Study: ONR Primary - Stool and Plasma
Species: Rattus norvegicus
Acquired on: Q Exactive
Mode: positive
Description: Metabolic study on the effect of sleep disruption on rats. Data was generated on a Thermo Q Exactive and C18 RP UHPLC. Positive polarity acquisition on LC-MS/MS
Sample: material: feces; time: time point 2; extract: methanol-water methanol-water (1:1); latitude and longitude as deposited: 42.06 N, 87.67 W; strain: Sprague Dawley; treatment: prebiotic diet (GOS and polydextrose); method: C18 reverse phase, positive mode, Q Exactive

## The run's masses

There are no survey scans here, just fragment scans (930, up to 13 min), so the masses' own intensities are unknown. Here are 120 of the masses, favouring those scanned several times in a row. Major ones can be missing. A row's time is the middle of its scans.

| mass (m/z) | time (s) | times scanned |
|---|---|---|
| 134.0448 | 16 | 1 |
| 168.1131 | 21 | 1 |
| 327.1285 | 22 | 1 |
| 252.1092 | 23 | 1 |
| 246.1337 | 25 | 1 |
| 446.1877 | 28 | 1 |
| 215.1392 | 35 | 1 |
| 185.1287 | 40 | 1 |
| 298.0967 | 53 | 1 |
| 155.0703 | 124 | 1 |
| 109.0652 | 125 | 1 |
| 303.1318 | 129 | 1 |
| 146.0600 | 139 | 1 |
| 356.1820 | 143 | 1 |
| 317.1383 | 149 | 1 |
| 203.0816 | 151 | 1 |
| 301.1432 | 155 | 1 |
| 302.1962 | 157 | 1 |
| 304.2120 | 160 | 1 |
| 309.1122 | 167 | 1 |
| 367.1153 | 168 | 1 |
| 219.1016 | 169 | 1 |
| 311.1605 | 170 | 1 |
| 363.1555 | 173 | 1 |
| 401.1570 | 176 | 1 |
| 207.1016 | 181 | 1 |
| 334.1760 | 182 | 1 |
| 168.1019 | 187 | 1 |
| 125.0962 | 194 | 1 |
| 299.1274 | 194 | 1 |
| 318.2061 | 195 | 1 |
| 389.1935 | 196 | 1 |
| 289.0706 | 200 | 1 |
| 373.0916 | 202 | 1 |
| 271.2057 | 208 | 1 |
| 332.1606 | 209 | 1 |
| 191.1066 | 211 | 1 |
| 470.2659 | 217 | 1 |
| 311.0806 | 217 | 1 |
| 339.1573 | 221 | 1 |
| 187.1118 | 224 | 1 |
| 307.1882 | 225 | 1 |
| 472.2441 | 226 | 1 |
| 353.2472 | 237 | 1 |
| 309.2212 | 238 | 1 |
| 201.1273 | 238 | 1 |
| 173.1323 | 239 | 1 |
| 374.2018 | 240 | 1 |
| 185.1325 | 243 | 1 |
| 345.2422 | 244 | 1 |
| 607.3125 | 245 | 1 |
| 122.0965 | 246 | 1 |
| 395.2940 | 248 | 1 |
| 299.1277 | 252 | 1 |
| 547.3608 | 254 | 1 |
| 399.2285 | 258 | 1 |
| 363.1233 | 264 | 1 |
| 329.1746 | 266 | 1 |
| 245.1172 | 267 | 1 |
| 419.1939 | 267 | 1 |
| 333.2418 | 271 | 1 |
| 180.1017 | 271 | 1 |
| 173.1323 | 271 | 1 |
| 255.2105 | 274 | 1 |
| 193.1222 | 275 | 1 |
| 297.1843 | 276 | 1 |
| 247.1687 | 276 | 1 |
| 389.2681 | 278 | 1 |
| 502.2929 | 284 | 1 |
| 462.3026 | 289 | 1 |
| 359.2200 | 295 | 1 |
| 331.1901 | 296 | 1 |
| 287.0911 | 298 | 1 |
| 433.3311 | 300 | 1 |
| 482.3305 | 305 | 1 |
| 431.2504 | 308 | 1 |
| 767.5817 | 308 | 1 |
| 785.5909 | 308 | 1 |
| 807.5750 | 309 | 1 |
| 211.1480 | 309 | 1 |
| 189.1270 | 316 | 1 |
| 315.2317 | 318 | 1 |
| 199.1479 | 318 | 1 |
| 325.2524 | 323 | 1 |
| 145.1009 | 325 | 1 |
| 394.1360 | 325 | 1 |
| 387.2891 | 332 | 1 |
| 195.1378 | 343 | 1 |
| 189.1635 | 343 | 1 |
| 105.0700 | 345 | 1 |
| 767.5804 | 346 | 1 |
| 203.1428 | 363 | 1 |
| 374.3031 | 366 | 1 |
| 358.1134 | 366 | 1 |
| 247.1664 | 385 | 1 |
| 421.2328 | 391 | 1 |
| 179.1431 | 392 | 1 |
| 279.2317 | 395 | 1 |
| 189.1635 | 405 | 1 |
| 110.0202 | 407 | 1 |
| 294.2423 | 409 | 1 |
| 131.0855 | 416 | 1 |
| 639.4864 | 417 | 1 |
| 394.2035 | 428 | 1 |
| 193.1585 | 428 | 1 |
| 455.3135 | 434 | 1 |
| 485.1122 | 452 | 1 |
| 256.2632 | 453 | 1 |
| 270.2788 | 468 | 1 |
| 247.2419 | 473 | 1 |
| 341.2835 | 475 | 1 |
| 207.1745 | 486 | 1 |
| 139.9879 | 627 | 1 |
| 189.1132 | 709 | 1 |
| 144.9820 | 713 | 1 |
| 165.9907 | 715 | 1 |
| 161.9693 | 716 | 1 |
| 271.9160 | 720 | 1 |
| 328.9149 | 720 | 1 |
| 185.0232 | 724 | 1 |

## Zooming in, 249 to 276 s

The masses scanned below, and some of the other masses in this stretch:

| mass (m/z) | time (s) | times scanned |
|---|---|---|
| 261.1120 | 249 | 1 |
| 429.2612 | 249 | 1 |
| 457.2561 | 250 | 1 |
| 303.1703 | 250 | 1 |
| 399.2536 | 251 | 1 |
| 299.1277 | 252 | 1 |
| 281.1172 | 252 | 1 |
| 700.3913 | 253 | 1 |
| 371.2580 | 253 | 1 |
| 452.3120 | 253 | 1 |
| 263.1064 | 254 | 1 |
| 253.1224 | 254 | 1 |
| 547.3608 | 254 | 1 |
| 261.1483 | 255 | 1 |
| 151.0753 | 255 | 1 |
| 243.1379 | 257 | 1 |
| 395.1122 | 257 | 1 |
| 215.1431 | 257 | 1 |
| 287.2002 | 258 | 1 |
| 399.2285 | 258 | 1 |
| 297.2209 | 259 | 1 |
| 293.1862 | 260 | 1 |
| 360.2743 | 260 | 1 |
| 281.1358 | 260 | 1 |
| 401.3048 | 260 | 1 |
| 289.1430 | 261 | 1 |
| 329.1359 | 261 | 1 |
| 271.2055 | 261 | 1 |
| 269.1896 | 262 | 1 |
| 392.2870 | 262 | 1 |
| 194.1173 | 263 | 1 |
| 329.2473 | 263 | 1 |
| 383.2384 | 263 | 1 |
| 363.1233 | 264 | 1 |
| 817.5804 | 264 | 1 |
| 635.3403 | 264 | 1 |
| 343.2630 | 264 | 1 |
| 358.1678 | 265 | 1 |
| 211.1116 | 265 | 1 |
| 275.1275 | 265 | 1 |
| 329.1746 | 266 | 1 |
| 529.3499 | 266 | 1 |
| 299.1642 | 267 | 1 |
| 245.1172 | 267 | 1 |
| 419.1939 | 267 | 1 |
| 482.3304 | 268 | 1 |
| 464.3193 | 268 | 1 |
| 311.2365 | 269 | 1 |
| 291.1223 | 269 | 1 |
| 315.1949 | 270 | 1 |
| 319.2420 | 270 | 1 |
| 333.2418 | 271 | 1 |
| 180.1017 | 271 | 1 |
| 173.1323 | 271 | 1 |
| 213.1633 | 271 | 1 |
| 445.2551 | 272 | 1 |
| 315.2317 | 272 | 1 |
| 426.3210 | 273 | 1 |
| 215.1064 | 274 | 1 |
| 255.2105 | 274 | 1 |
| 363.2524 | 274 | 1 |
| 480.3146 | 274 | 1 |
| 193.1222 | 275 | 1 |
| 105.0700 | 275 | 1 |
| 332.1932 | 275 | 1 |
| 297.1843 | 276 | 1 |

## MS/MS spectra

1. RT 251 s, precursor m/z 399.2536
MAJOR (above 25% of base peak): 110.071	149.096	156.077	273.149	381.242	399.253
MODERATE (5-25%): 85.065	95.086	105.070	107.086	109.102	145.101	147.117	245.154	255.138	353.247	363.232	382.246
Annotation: Best ion formula, uncertain: C25H35O4+.
Fragment ions:
m/z 399.253 precursor
m/z 381.242 C25H33O3+ (H2O lost)
m/z 363.232 C25H31O2+ (2 H2O lost)
m/z 353.247 C24H33O2+ (CH2O2 lost)
m/z 273.149 C17H21O3+
m/z 255.138 C17H19O2+
m/z 245.154 C16H21O2+
m/z 149.096 C10H13O+
m/z 147.117 C11H15+
m/z 145.101 C11H13+
m/z 109.102 C8H13+
m/z 107.086 C8H11+
m/z 105.070 C8H9+
m/z 95.086 C7H11+
m/z 85.065 C5H9O+

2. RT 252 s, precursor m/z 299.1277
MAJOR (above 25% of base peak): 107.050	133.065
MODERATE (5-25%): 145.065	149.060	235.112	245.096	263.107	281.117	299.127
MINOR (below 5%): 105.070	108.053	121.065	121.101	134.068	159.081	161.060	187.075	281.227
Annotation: [M+H]+ of Enterolactone (C18H18O4); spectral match. O=C1OCC(Cc2cccc(O)c2)C1Cc1cccc(O)c1. Compound class: Lignans, neolignans and related compounds / Furanoid lignans.
Fragment ions:
m/z 299.127 precursor
m/z 281.117 C18H17O3+ (H2O lost)
m/z 263.107 C18H15O2+ (2 H2O lost)
m/z 245.096 C18H13O+ (3 H2O lost)
m/z 235.112 C17H15O+ (CH2O2 + H2O lost)
m/z 187.075 C12H11O2+
m/z 161.060 C10H9O2+
m/z 159.081 C11H11O+
m/z 149.060 C9H9O2+
m/z 145.065 C10H9O+
m/z 133.065 C9H9O+
m/z 121.065 C8H9O+
m/z 107.050 C7H7O+ (piece *Cc1cccc(O)c1)
m/z 105.070 C8H9+

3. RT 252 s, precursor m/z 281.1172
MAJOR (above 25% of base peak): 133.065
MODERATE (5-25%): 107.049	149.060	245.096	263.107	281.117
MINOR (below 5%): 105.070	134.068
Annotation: Elutes with scan 2, and the two masses fit one molecule, C18H18O4, as [M+H]+ there and [M+H-H2O]+ here. The ion is then C18H17O3+.
Fragment ions:
m/z 281.117 precursor
m/z 263.107 C18H15O2+ (H2O lost)
m/z 245.096 C18H13O+ (2 H2O lost)
m/z 149.060 C9H9O2+
m/z 133.065 C9H9O+
m/z 107.049 C7H7O+

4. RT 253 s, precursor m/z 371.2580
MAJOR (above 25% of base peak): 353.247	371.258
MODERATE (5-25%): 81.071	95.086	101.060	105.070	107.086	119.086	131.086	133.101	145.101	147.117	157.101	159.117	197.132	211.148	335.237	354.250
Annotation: Composition C24H35O3+; not identified further. Class: Steroids and steroid derivatives.
Fragment ions:
m/z 371.258 precursor
m/z 353.247 C24H33O2+ (H2O lost)
m/z 335.237 C24H31O+ (2 H2O lost)
m/z 211.148 C16H19+
m/z 197.132 C15H17+
m/z 159.117 C12H15+
m/z 157.101 C12H13+
m/z 147.117 C11H15+
m/z 145.101 C11H13+
m/z 133.101 C10H13+
m/z 131.086 C10H11+
m/z 119.086 C9H11+
m/z 107.086 C8H11+
m/z 105.070 C8H9+
m/z 101.060 C5H9O2+
m/z 95.086 C7H11+
m/z 81.071 C6H9+

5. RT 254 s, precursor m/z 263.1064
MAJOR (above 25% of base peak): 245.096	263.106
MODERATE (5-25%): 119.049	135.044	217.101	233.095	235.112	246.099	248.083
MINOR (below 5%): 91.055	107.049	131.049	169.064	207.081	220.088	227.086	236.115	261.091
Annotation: Appears at about the same time as scan 2, and together they fit one molecule, C18H18O4, as [M+H]+ there and [M+H-2H2O]+ here. The ion is then C18H15O2+.
Fragment ions:
m/z 263.106 precursor
m/z 248.083 C17H12O2+•
m/z 245.096 C18H13O+ (H2O lost)
m/z 235.112 C17H15O+ (CO lost)
m/z 233.095 C17H13O+ (CH2O lost)
m/z 227.086 C18H11+ (2 H2O lost)
m/z 217.101 C17H13+ (CH2O2 lost)
m/z 207.081 C15H11O+ (C3H4O lost)
m/z 169.064 C12H9O+ (C6H6O lost)
m/z 135.044 C8H7O2+
m/z 131.049 C9H7O+
m/z 119.049 C8H7O+
m/z 107.049 C7H7O+
m/z 91.055 C7H7+

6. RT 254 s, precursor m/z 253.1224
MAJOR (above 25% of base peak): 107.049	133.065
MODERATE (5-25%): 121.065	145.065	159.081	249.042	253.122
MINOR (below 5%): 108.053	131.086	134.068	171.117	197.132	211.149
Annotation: Composition C17H17O2+; not identified further.
Ranked candidates for C17H16O2 [M+H]+:
0.05 2,2'-spirobi[1,3-dihydroindene]-5,5'-diol, Oc1ccc2c(c1)CC1(C2)Cc2ccc(O)cc2C1
0.04 1,5-bis(4-hydroxyphenyl)-1,4-pentadiene, Oc1ccc(C=CCC=Cc2ccc(O)cc2)cc1
0.03 Oc1ccc(CC2CC=Cc3cc(O)ccc32)cc1
0.88 other
Fragment ions:
m/z 253.122 precursor
m/z 159.081 C11H11O+ (C6H6O lost)
m/z 145.065 C10H9O+
m/z 133.065 C9H9O+
m/z 121.065 C8H9O+
m/z 107.049 C7H7O+

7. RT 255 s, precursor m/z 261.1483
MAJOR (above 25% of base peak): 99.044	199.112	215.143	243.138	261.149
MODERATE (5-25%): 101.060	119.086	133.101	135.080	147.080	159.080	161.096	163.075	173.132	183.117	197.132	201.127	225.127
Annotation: C16H21O3+; most likely C16H20O3 as [M+H]+. No structure assigned.
Ranked candidates:
0.05 CC(O)C=CC1C=CC(=O)C1=CCCCCCC(=O)O as [M+H-H2O]+
0.05 CC=CCC1C=CC(=O)C1=CCC1CCCC(=O)O1 as [M+H]+
0.90 other
Fragment ions:
m/z 261.149 precursor
m/z 243.138 C16H19O2+ (H2O lost)
m/z 225.127 C16H17O+ (2 H2O lost)
m/z 215.143 C15H19O+ (CH2O2 lost)
m/z 201.127 C14H17O+ (C2H4O2 lost)
m/z 199.112 C14H15O+ (C2H6O2 lost)
m/z 197.132 C15H17+ (CH2O2 + H2O lost)
m/z 183.117 C14H15+ (C2H6O3 lost)
m/z 173.132 C13H17+ (C3H4O3 lost)
m/z 163.075 C10H11O2+ (C6H10O lost)
m/z 161.096 C11H13O+
m/z 159.080 C11H11O+
m/z 147.080 C10H11O+
m/z 135.080 C9H11O+
m/z 133.101 C10H13+
m/z 119.086 C9H11+
m/z 101.060 C5H9O2+
m/z 99.044 C5H7O2+

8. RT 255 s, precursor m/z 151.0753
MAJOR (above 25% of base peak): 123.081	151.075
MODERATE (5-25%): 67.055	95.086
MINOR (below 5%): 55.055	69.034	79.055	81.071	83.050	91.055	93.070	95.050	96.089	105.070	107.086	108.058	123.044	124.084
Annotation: C9H11O2+; most likely C9H10O2 as [M+H]+. No structure assigned.
Ranked candidates for C9H10O2 [M+H]+:
0.12 2-Ethyl-4-(2-furanyl)-2-propenal, CCC(C=O)=Cc1ccco1
0.06 2-methyl-3-(3-methylfuran-2-yl)prop-2-enal, CC(C=O)=Cc1occc1C
0.82 other
Fragment ions:
m/z 151.075 precursor
m/z 123.081 C8H11O+ (CO lost)
m/z 105.070 C8H9+ (CH2O2 lost)
m/z 95.086 C7H11+ (C2O2 lost)
m/z 93.070 C7H9+ (C2H2O2 lost)
m/z 81.071 C6H9+ (C3H2O2 lost)
m/z 69.034 C4H5O+ (C5H6O lost)
m/z 67.055 C5H7+ (C4H4O2 lost)

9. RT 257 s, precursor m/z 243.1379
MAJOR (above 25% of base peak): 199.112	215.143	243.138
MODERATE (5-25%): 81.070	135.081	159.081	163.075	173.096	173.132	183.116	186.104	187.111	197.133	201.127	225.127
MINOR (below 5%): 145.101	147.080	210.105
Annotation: Elutes with scan 7, and the two masses fit one molecule, C16H20O3, as [M+H]+ there and [M+H-H2O]+ here. So this ion is probably C16H19O2+.
Fragment ions:
m/z 243.138 precursor
m/z 225.127 C16H17O+ (H2O lost)
m/z 215.143 C15H19O+ (CO lost)
m/z 201.127 C14H17O+ (C2H2O lost)
m/z 199.112 C14H15O+ (C2H4O lost)
m/z 197.133 C15H17+ (CH2O2 lost)
m/z 187.111 C13H15O+ (C3H4O lost)
m/z 186.104 C13H14O+•
m/z 183.116 C14H15+ (C2H4O2 lost)
m/z 173.132 C13H17+ (C3H2O2 lost)
m/z 173.096 C12H13O+ (C4H6O lost)
m/z 163.075 C10H11O2+ (C6H8 lost)
m/z 159.081 C11H11O+ (C5H8O lost)
m/z 147.080 C10H11O+ (C6H8O lost)
m/z 145.101 C11H13+ (C5H6O2 lost)
m/z 135.081 C9H11O+
m/z 81.070 C6H9+

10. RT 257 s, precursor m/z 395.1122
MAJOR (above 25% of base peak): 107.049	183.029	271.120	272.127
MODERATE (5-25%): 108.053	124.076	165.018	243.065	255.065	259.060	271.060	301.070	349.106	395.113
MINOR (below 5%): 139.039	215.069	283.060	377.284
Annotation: C22H19O7+; most likely C22H18O7 as [M+H]+. No structure assigned. Class: Diarylheptanoids.
Ranked candidates for C22H18O7 [M+H]+:
0.13 O=C1c2c(O)cc(O)c(Cc3cccc(O)c3)c2OC(c2ccc(O)cc2)C1O
0.87 other
Fragment ions:
m/z 395.113 precursor
m/z 349.106 C21H17O5+ (CH2O2 lost)
m/z 301.070 C16H13O6+ (C6H6O lost)
m/z 283.060 C16H11O5+
m/z 271.060 C15H11O5+
m/z 259.060 C14H11O5+
m/z 255.065 C15H11O4+
m/z 243.065 C14H11O4+
m/z 183.029 C8H7O5+
m/z 165.018 C8H5O4+
m/z 139.039 C7H7O3+
m/z 107.049 C7H7O+

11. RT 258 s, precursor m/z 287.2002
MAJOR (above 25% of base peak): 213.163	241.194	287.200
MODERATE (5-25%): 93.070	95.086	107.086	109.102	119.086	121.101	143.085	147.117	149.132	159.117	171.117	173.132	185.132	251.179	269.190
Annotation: Composition C19H27O2+; not identified further.
Fragment ions:
m/z 287.200 precursor
m/z 269.190 C19H25O+ (H2O lost)
m/z 251.179 C19H23+ (2 H2O lost)
m/z 213.163 C16H21+ (C3H6O2 lost)
m/z 185.132 C14H17+
m/z 173.132 C13H17+
m/z 171.117 C13H15+
m/z 159.117 C12H15+
m/z 149.132 C11H17+
m/z 147.117 C11H15+
m/z 143.085 C11H11+
m/z 121.101 C9H13+
m/z 119.086 C9H11+
m/z 109.102 C8H13+
m/z 107.086 C8H11+
m/z 95.086 C7H11+
m/z 93.070 C7H9+

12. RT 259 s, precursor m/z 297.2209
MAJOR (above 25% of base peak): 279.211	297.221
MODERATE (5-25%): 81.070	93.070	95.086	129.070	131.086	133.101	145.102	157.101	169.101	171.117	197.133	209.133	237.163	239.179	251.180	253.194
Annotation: Composition C21H29O+; not identified further. Class: Steroids and steroid derivatives.
Ranked candidates for C21H30O2 [M+H-H2O]+:
0.16 16-Dehydropregnenolone, CC(=O)C1=CCC2C3CC=C4CC(O)CCC4(C)C3CCC12C
0.06 3alpha-Ethynyl-3-hydroxy-5alpha-androstan-17-one, C#CC1(O)CCC2(C)C(CCC3C4CCC(=O)C4(C)CCC32)C1
0.05 17-alpha-Pregn-5-en-20-yne-3-beta,17-beta-diol, C#CC1(O)CCC2C3CC=C4CC(O)CCC4(C)C3CCC21C
0.05 C#CCC12CCC3C(CCC4CC(O)CCC43C)C1CCC2=O
0.04 CC12CCC3C(CC=C4CC(O)CCC43C)C1CCC2=CC=O
0.64 other
Fragment ions:
m/z 297.221 precursor
m/z 279.211 C21H27+ (H2O lost)
m/z 251.180 C19H23+ (C2H6O lost)
m/z 239.179 C18H23+ (C3H6O lost)
m/z 237.163 C18H21+ (C3H8O lost)
m/z 209.133 C16H17+ (C5H12O lost)
m/z 197.133 C15H17+
m/z 171.117 C13H15+
m/z 169.101 C13H13+
m/z 157.101 C12H13+
m/z 145.102 C11H13+
m/z 133.101 C10H13+
m/z 131.086 C10H11+
m/z 129.070 C10H9+
m/z 95.086 C7H11+
m/z 93.070 C7H9+
m/z 81.070 C6H9+

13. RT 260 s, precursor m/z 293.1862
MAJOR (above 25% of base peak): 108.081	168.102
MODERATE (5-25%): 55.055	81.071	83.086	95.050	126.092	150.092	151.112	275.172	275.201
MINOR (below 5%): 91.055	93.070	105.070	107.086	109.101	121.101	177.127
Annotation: Composition C16H25N2O3+; not identified further.
Fragment ions:
m/z 168.102 C9H14NO2+
m/z 151.112 C10H15O+
m/z 150.092 C9H12NO+
m/z 126.092 C7H12NO+
m/z 121.101 C9H13+
m/z 109.101 C8H13+
m/z 108.081 C7H10N+
m/z 107.086 C8H11+
m/z 105.070 C8H9+
m/z 95.050 C6H7O+
m/z 91.055 C7H7+
m/z 83.086 C6H11+
m/z 81.071 C6H9+
m/z 55.055 C4H7+

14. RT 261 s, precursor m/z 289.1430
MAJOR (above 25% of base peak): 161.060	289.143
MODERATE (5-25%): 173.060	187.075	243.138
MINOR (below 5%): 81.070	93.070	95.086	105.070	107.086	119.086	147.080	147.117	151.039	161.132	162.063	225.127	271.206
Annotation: Composition C17H21O4+; not identified further. Class: Prenol lipids.
Fragment ions:
m/z 289.143 precursor
m/z 243.138 C16H19O2+ (CH2O2 lost)
m/z 187.075 C12H11O2+
m/z 173.060 C11H9O2+
m/z 161.060 C10H9O2+
m/z 95.086 C7H11+

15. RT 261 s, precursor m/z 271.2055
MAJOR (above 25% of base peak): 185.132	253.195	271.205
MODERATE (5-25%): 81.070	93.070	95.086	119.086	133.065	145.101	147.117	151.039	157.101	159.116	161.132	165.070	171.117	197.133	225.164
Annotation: Composition C19H27O+; not identified further.
Fragment ions:
m/z 271.205 precursor
m/z 253.195 C19H25+ (H2O lost)
m/z 225.164 C17H21+ (C2H6O lost)
m/z 197.133 C15H17+ (C4H10O lost)
m/z 185.132 C14H17+ (C5H10O lost)
m/z 171.117 C13H15+
m/z 161.132 C12H17+
m/z 159.116 C12H15+
m/z 157.101 C12H13+
m/z 147.117 C11H15+
m/z 145.101 C11H13+
m/z 133.065 C9H9O+
m/z 119.086 C9H11+
m/z 95.086 C7H11+
m/z 93.070 C7H9+
m/z 81.070 C6H9+

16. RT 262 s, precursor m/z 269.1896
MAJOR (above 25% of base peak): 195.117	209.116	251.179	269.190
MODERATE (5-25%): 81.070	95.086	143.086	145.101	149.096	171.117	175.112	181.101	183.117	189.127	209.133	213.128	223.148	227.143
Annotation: Composition C19H25O+; not identified further.
Fragment ions:
m/z 269.190 precursor
m/z 251.179 C19H23+ (H2O lost)
m/z 227.143 C16H19O+ (C3H6 lost)
m/z 223.148 C17H19+ (C2H6O lost)
m/z 213.128 C15H17O+ (C4H8 lost)
m/z 209.133 C16H17+ (C3H8O lost)
m/z 195.117 C15H15+ (C4H10O lost)
m/z 189.127 C13H17O+ (C6H8 lost)
m/z 183.117 C14H15+ (C5H10O lost)
m/z 181.101 C14H13+ (C5H12O lost)
m/z 175.112 C12H15O+ (C7H10 lost)
m/z 171.117 C13H15+ (C6H10O lost)
m/z 149.096 C10H13O+
m/z 145.101 C11H13+
m/z 143.086 C11H11+
m/z 95.086 C7H11+
m/z 81.070 C6H9+

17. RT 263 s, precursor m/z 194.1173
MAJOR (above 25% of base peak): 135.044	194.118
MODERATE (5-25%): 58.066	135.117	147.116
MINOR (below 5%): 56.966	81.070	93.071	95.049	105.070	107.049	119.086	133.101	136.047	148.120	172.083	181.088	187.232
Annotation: Composition C11H16NO2+; not identified further.
Fragment ions:
m/z 194.118 precursor
m/z 135.117 C10H15+ (CHNO2 lost)
m/z 135.044 C8H7O2+ (C3H9N lost)
m/z 133.101 C10H13+ (CH3NO2 lost)
m/z 119.086 C9H11+ (C2H5NO2 lost)
m/z 107.049 C7H7O+ (C4H9NO lost)
m/z 105.070 C8H9+ (C3H7NO2 lost)
m/z 93.071 C7H9+
m/z 81.070 C6H9+
m/z 58.066 C3H8N+

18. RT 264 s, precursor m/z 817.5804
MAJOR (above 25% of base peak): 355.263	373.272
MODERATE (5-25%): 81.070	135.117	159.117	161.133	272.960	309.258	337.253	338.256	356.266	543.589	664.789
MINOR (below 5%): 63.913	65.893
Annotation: Composition C48H81O10+; not identified further. Class: Steroids and steroid derivatives.
Fragment ions:
m/z 543.589 C39H75+
m/z 355.263 C24H35O2+
m/z 337.253 C24H33O+
m/z 309.258 C23H33+
m/z 161.133 C12H17+
m/z 159.117 C12H15+
m/z 135.117 C10H15+
m/z 81.070 C6H9+

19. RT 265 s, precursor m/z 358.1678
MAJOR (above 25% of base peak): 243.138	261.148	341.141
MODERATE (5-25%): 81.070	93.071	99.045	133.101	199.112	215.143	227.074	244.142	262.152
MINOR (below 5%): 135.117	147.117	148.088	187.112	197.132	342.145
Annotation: Composition C17H28NO5S+; not identified further.
Fragment ions:
m/z 341.141 C17H25O5S+ (NH3 lost)
m/z 261.148 C16H21O3+
m/z 243.138 C16H19O2+
m/z 227.074 C11H15O3S+
m/z 215.143 C15H19O+
m/z 199.112 C14H15O+
m/z 147.117 C11H15+
m/z 133.101 C10H13+
m/z 99.045 C5H7O2+
m/z 93.071 C7H9+
m/z 81.070 C6H9+

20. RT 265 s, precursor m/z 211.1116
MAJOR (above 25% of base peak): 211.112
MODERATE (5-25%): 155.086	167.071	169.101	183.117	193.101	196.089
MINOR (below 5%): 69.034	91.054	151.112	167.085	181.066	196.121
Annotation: Composition C15H15O+; not identified further.
Fragment ions:
m/z 211.112 precursor
m/z 196.089 C14H12O+•
m/z 193.101 C15H13+ (H2O lost)
m/z 183.117 C14H15+ (CO lost)
m/z 169.101 C13H13+ (C2H2O lost)
m/z 167.085 C13H11+ (C2H4O lost)
m/z 155.086 C12H11+ (C3H4O lost)
m/z 91.054 C7H7+
m/z 69.034 C4H5O+

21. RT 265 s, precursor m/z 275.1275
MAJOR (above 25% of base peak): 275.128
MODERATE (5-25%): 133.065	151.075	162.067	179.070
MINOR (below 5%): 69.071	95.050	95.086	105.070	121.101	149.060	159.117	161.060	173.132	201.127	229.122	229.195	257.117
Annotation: Composition C16H19O4+; not identified further.
Fragment ions:
m/z 275.128 precursor
m/z 257.117 C16H17O3+ (H2O lost)
m/z 229.122 C15H17O2+ (CH2O2 lost)
m/z 201.127 C14H17O+ (C2H2O3 lost)
m/z 179.070 C10H11O3+ (C6H8O lost)
m/z 173.132 C13H17+
m/z 162.067 C10H10O2+•
m/z 161.060 C10H9O2+
m/z 159.117 C12H15+
m/z 151.075 C9H11O2+
m/z 149.060 C9H9O2+
m/z 133.065 C9H9O+
m/z 121.101 C9H13+
m/z 105.070 C8H9+
m/z 95.086 C7H11+
m/z 95.050 C6H7O+
m/z 69.071 C5H9+

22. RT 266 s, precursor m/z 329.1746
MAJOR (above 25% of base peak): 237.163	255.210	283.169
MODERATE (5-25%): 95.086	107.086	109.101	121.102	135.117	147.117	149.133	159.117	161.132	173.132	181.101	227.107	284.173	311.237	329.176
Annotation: Composition C20H25O4+; not identified further.
Fragment ions:
m/z 329.176 precursor
m/z 283.169 C19H23O2+ (CH2O2 lost)
m/z 237.163 C18H21+ (C2H4O4 lost)
m/z 227.107 C15H15O2+
m/z 181.101 C14H13+
m/z 173.132 C13H17+
m/z 161.132 C12H17+
m/z 159.117 C12H15+
m/z 149.133 C11H17+
m/z 147.117 C11H15+
m/z 135.117 C10H15+
m/z 121.102 C9H13+
m/z 109.101 C8H13+
m/z 107.086 C8H11+
m/z 95.086 C7H11+

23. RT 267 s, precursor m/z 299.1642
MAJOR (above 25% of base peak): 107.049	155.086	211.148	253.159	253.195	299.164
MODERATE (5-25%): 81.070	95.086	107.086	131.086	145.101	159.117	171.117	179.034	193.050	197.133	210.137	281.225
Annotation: Composition C19H23O3+; not identified further.
Ranked candidates for C19H22O3 [M+H]+:
0.07 CC(=O)c1ccc2c(c1)C1C(=O)OCC3(C)CCCC2(C)C13
0.04 CC(C)c1ccc2c(c1)C(=O)CC1C3(C)CCCC21OC3=O
0.89 other
Fragment ions:
m/z 299.164 precursor
m/z 253.159 C18H21O+ (CH2O2 lost)
m/z 211.148 C16H19+ (C3H4O3 lost)
m/z 197.133 C15H17+
m/z 171.117 C13H15+
m/z 159.117 C12H15+
m/z 155.086 C12H11+
m/z 145.101 C11H13+
m/z 131.086 C10H11+
m/z 107.086 C8H11+
m/z 107.049 C7H7O+
m/z 95.086 C7H11+
m/z 81.070 C6H9+

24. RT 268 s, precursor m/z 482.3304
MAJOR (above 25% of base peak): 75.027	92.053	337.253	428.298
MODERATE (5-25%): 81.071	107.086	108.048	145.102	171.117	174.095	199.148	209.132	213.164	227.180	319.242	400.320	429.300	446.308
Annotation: Tentatively CSCCNC(=O)CCC(C)C1CCC2C3C(O)CC4CC(O)CCC4(C)C3CC(O)C12C or a related isomer (C27H47NO4S, [M+H]+). Class: Steroids and steroid derivatives.
Ranked candidates for C27H47NO4S [M+H]+:
0.36 CSCCNC(=O)CCC(C)C1CCC2C3C(O)CC4CC(O)CCC4(C)C3CC(O)C12C
0.14 CSCCNC(=O)CCC(C)C1CCC2C3C(O)C(O)C4CC(O)CCC4(C)C3CCC12C
0.03 CSCCNC(=O)CCC(C)C1C(O)CC2C3C(O)CC4CC(O)CCC4(C)C3CCC21C (in silico)
0.47 other
Fragment ions:
m/z 446.308 C27H44NO2S+ (2 H2O lost)
m/z 428.298 C27H42NOS+ (3 H2O lost)
m/z 400.320 C26H42NO2+
m/z 337.253 C24H33O+
m/z 319.242 C24H31+
m/z 227.180 C17H23+
m/z 213.164 C16H21+
m/z 209.132 C16H17+
m/z 199.148 C15H19+
m/z 174.095 C8H16NOS+
m/z 171.117 C13H15+
m/z 145.102 C11H13+
m/z 108.048 C3H10NOS+
m/z 107.086 C8H11+
m/z 92.053 C3H10NS+
m/z 81.071 C6H9+
m/z 75.027 C3H7S+

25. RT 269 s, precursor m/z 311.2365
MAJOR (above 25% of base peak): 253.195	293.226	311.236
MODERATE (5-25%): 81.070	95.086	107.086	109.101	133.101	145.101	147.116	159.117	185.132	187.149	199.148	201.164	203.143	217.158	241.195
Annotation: Composition C22H31O+; not identified further.
Ranked candidates for C22H32O2 [M+H-H2O]+:
0.30 CC(C=O)C1CCC2C3=CC=C4CC(O)CCC4(C)C3CCC21C
0.03 CC#CC1(O)CCC2C3CCC4CC(=O)CCC4(C)C3CCC21C
0.67 other
Fragment ions:
m/z 311.236 precursor
m/z 293.226 C22H29+ (H2O lost)
m/z 253.195 C19H25+ (C3H6O lost)
m/z 241.195 C18H25+ (C4H6O lost)
m/z 217.158 C15H21O+ (C7H10 lost)
m/z 203.143 C14H19O+
m/z 201.164 C15H21+
m/z 199.148 C15H19+
m/z 187.149 C14H19+
m/z 185.132 C14H17+
m/z 159.117 C12H15+
m/z 147.116 C11H15+
m/z 145.101 C11H13+
m/z 133.101 C10H13+
m/z 109.101 C8H13+
m/z 107.086 C8H11+
m/z 95.086 C7H11+
m/z 81.070 C6H9+

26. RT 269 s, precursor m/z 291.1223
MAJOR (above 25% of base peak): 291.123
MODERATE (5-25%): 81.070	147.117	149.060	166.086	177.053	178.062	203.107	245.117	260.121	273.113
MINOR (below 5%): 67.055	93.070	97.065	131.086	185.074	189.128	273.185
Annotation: Composition C16H19O5+; not identified further.
Ranked candidates:
0.07 Cornexistin, CC=C1CC2=C(C(=O)OC2=O)C(CCC)C(O)C(=O)CC1O as [M+H-H2O]+
0.06 C=C(C)C1C2OC(=O)C1C1(C)CC3OC34C(=O)OC2C14C as [M+H]+
0.04 CC12C=CC(C)(O1)C1C2C2(C)OC1(C)C1C(=O)OC(=O)C12 as [M+H]+
0.03 CC1C(=O)CC2CC3(C)OC3C3OC3C3=CC(OC3=O)C21 as [M+H]+
0.03 CC=CC12C(=O)OC3(C)OC4(C)OC(=O)C(=CC1C)C4C32 as [M+H]+
0.77 other
Fragment ions:
m/z 291.123 precursor
m/z 273.113 C16H17O4+ (H2O lost)
m/z 245.117 C15H17O3+ (CH2O2 lost)
m/z 203.107 C13H15O2+ (C3H4O3 lost)
m/z 189.128 C13H17O+
m/z 178.062 C10H10O3+•
m/z 149.060 C9H9O2+
m/z 147.117 C11H15+
m/z 131.086 C10H11+
m/z 97.065 C6H9O+
m/z 93.070 C7H9+
m/z 81.070 C6H9+
m/z 67.055 C5H7+

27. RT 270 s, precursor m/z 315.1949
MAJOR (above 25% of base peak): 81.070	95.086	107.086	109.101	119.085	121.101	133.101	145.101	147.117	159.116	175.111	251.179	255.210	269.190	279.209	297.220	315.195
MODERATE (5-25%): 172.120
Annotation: Composition C20H27O3+; not identified further.
Ranked candidates:
0.08 CC(C)(O)c1ccc2c(c1)C(O)CC1C(C)(C(=O)O)CCCC21C as [M+H-H2O]+
0.05 CC(C)c1ccc2c(c1)C(=O)CC1C(C)(C(=O)O)CCCC21C as [M+H]+
0.05 CC(C)c1ccc2c(c1)C(OO)CC1C(C)(C(=O)O)CCCC21C as [M+H-H2O]+
0.82 other
Fragment ions:
m/z 315.195 precursor
m/z 269.190 C19H25O+ (CH2O2 lost)
m/z 251.179 C19H23+ (CH2O2 + H2O lost)
m/z 175.111 C12H15O+
m/z 159.116 C12H15+
m/z 147.117 C11H15+
m/z 145.101 C11H13+
m/z 133.101 C10H13+
m/z 121.101 C9H13+
m/z 119.085 C9H11+
m/z 109.101 C8H13+
m/z 107.086 C8H11+
m/z 95.086 C7H11+
m/z 81.070 C6H9+

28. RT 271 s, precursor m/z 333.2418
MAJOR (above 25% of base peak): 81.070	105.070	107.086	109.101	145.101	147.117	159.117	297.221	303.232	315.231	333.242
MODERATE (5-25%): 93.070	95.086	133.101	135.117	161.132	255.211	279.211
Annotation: C21H33O3+; most likely C21H32O3 as [M+H]+. No structure assigned.
Ranked candidates for C21H32O3 [M+H]+:
0.24 Alfaxalone, CC(=O)C1CCC2C3CCC4CC(O)CCC4(C)C3C(=O)CC12C
0.06 CC(=O)C1CCC2C3CCC4CCC(O)CC4(C)C3C(=O)CC12C
0.05 CC(=O)C1CCC2C3CCC4CCCC(O)C4(C)C3C(=O)CC12C
0.05 CC(=O)C1CCC2C3CCC4CC(O)C(=O)CC4(C)C3CCC12C
0.03 CC(=O)C1CCC2(C)C(CCC3C4CCC(=O)OC4(C)CCC32)C1 (in silico)
0.57 other
Fragment ions:
m/z 333.242 precursor
m/z 315.231 C21H31O2+ (H2O lost)
m/z 303.232 C20H31O2+ (CH2O lost)
m/z 297.221 C21H29O+ (2 H2O lost)
m/z 279.211 C21H27+ (3 H2O lost)
m/z 255.211 C19H27+ (C2H6O3 lost)
m/z 161.132 C12H17+
m/z 159.117 C12H15+
m/z 147.117 C11H15+
m/z 145.101 C11H13+
m/z 135.117 C10H15+
m/z 133.101 C10H13+
m/z 109.101 C8H13+
m/z 107.086 C8H11+
m/z 105.070 C8H9+
m/z 95.086 C7H11+
m/z 93.070 C7H9+
m/z 81.070 C6H9+

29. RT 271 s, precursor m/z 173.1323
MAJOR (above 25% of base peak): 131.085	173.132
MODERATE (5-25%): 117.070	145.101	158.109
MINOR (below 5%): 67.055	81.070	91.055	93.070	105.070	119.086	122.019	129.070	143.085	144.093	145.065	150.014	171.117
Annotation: Composition C13H17+; not identified further.
Fragment ions:
m/z 173.132 precursor
m/z 158.109 C12H14+•
m/z 145.101 C11H13+ (C2H4 lost)
m/z 144.093 C11H12+•
m/z 143.085 C11H11+ (C2H6 lost)
m/z 131.085 C10H11+ (C3H6 lost)
m/z 129.070 C10H9+ (C3H8 lost)
m/z 119.086 C9H11+ (C4H6 lost)
m/z 117.070 C9H9+ (C4H8 lost)
m/z 105.070 C8H9+ (C5H8 lost)
m/z 93.070 C7H9+ (C6H8 lost)
m/z 91.055 C7H7+ (C6H10 lost)
m/z 81.070 C6H9+ (C7H8 lost)
m/z 67.055 C5H7+

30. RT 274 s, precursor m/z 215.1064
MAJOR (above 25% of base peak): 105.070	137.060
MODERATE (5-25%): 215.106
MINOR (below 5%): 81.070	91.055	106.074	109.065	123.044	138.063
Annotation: Composition C14H15O2+; not identified further. Class: Stilbenes.
Fragment ions:
m/z 215.106 precursor
m/z 137.060 C8H9O2+ (C6H6 lost)
m/z 123.044 C7H7O2+ (C7H8 lost)
m/z 105.070 C8H9+

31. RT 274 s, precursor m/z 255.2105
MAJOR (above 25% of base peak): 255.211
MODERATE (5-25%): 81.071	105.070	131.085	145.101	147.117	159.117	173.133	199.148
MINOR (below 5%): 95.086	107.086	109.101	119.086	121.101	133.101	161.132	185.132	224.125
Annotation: Composition C19H27+; not identified further. Class: Steroids and steroid derivatives.
Fragment ions:
m/z 255.211 precursor
m/z 199.148 C15H19+ (C4H8 lost)
m/z 185.132 C14H17+ (C5H10 lost)
m/z 173.133 C13H17+ (C6H10 lost)
m/z 161.132 C12H17+ (C7H10 lost)
m/z 159.117 C12H15+ (C7H12 lost)
m/z 147.117 C11H15+
m/z 145.101 C11H13+
m/z 133.101 C10H13+
m/z 131.085 C10H11+
m/z 121.101 C9H13+
m/z 119.086 C9H11+
m/z 109.101 C8H13+
m/z 107.086 C8H11+
m/z 105.070 C8H9+
m/z 95.086 C7H11+
m/z 81.071 C6H9+

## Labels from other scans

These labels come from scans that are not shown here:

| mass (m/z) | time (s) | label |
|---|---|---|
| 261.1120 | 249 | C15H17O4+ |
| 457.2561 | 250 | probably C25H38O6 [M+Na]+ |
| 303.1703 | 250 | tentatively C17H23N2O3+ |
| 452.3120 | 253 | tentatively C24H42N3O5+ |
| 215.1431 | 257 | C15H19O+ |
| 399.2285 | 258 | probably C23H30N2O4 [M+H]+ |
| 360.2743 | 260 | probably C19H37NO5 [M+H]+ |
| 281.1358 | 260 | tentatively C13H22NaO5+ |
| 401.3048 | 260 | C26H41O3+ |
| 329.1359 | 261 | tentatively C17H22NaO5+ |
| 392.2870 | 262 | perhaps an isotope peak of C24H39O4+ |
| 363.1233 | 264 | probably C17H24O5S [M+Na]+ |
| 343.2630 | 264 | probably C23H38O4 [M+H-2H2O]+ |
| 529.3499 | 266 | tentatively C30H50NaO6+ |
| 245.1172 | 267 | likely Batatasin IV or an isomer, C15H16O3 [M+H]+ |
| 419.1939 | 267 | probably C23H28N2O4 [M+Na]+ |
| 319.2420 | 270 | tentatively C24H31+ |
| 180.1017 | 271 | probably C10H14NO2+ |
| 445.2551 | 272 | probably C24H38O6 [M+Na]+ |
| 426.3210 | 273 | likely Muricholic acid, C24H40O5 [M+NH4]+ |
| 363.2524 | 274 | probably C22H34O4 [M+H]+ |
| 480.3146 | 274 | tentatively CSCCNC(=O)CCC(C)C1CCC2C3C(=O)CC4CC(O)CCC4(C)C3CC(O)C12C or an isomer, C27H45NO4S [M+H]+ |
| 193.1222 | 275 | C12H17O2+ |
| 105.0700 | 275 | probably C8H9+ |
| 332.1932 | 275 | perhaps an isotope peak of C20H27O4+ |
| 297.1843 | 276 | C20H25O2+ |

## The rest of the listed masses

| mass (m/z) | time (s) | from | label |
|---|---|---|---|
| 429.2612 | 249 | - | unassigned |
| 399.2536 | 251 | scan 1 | tentatively C25H35O4+ |
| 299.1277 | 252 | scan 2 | putatively Enterolactone, C18H18O4 [M+H]+ |
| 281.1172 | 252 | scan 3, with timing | probably [M+H-H2O]+ of the molecule that gives 299.1277 (putatively Enterolactone) |
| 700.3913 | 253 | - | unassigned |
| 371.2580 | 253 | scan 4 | C24H35O3+ |
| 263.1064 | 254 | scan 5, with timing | probably [M+H-2H2O]+ of the molecule that gives 299.1277 (putatively Enterolactone) |
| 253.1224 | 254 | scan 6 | C17H17O2+ |
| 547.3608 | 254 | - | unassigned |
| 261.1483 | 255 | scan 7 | probably C16H20O3 [M+H]+ |
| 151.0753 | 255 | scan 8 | probably C9H10O2 [M+H]+ |
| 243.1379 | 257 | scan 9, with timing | probably [M+H-H2O]+ of the molecule that gives 261.1483 (C16H20O3) |
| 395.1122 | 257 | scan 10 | probably C22H18O7 [M+H]+ |
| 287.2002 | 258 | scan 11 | C19H27O2+ |
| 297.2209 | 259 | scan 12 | C21H29O+ |
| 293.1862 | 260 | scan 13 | C16H25N2O3+ |
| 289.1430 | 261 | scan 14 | C17H21O4+ |
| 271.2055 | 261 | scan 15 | C19H27O+ |
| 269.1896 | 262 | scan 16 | C19H25O+ |
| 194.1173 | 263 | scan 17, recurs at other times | C11H16NO2+ (perhaps background, or a peak's tail) |
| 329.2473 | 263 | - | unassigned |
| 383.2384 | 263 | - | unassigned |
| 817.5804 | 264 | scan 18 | C48H81O10+ |
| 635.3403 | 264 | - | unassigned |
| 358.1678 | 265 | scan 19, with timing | probably [M+NH4]+ of the molecule that gives 363.1233 (C17H24O5S) |
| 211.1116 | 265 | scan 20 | C15H15O+ |
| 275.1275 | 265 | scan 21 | C16H19O4+ |
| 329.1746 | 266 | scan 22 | C20H25O4+ |
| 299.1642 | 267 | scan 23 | C19H23O3+ |
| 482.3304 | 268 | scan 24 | tentatively CSCCNC(=O)CCC(C)C1CCC2C3C(O)CC4CC(O)CCC4(C)C3CC(O)C12C or an isomer, C27H47NO4S [M+H]+ |
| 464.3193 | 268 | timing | probably [M+H-H2O]+ of the molecule that gives 482.3304 (C27H47NO4S) |
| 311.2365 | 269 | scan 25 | C22H31O+ |
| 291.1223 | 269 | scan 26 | C16H19O5+ |
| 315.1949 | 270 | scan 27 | C20H27O3+ |
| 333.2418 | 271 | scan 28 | probably C21H32O3 [M+H]+ |
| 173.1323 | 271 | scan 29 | C13H17+ |
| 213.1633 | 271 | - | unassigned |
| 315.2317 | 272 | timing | probably [M+H-H2O]+ of the molecule that gives 333.2418 (C21H32O3) |
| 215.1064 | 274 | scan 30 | C14H15O2+ |
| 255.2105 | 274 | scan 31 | C19H27+ |

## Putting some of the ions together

- At 252 s, 3 masses probably come from one molecule, putatively Enterolactone (C18H18O4): 299.1277 [M+H]+, 281.1172 [M+H-H2O]+ and 263.1064 [M+H-2H2O]+.
- At 255 s, 2 masses probably come from one molecule, C16H20O3: 261.1483 [M+H]+ and 243.1379 [M+H-H2O]+.
- At 264 s, 2 masses probably come from one molecule, C17H24O5S: 363.1233 [M+Na]+ and 358.1678 [M+NH4]+.
- At 268 s, 2 masses probably come from one molecule, tentatively CSCCNC(=O)CCC(C)C1CCC2C3C(O)CC4CC(O)CCC4(C)C3CC(O)C12C or an isomer (C27H47NO4S): 482.3304 [M+H]+ and 464.3193 [M+H-H2O]+.
- At 271 s, 2 masses probably come from one molecule, C21H32O3: 333.2418 [M+H]+ and 315.2317 [M+H-H2O]+.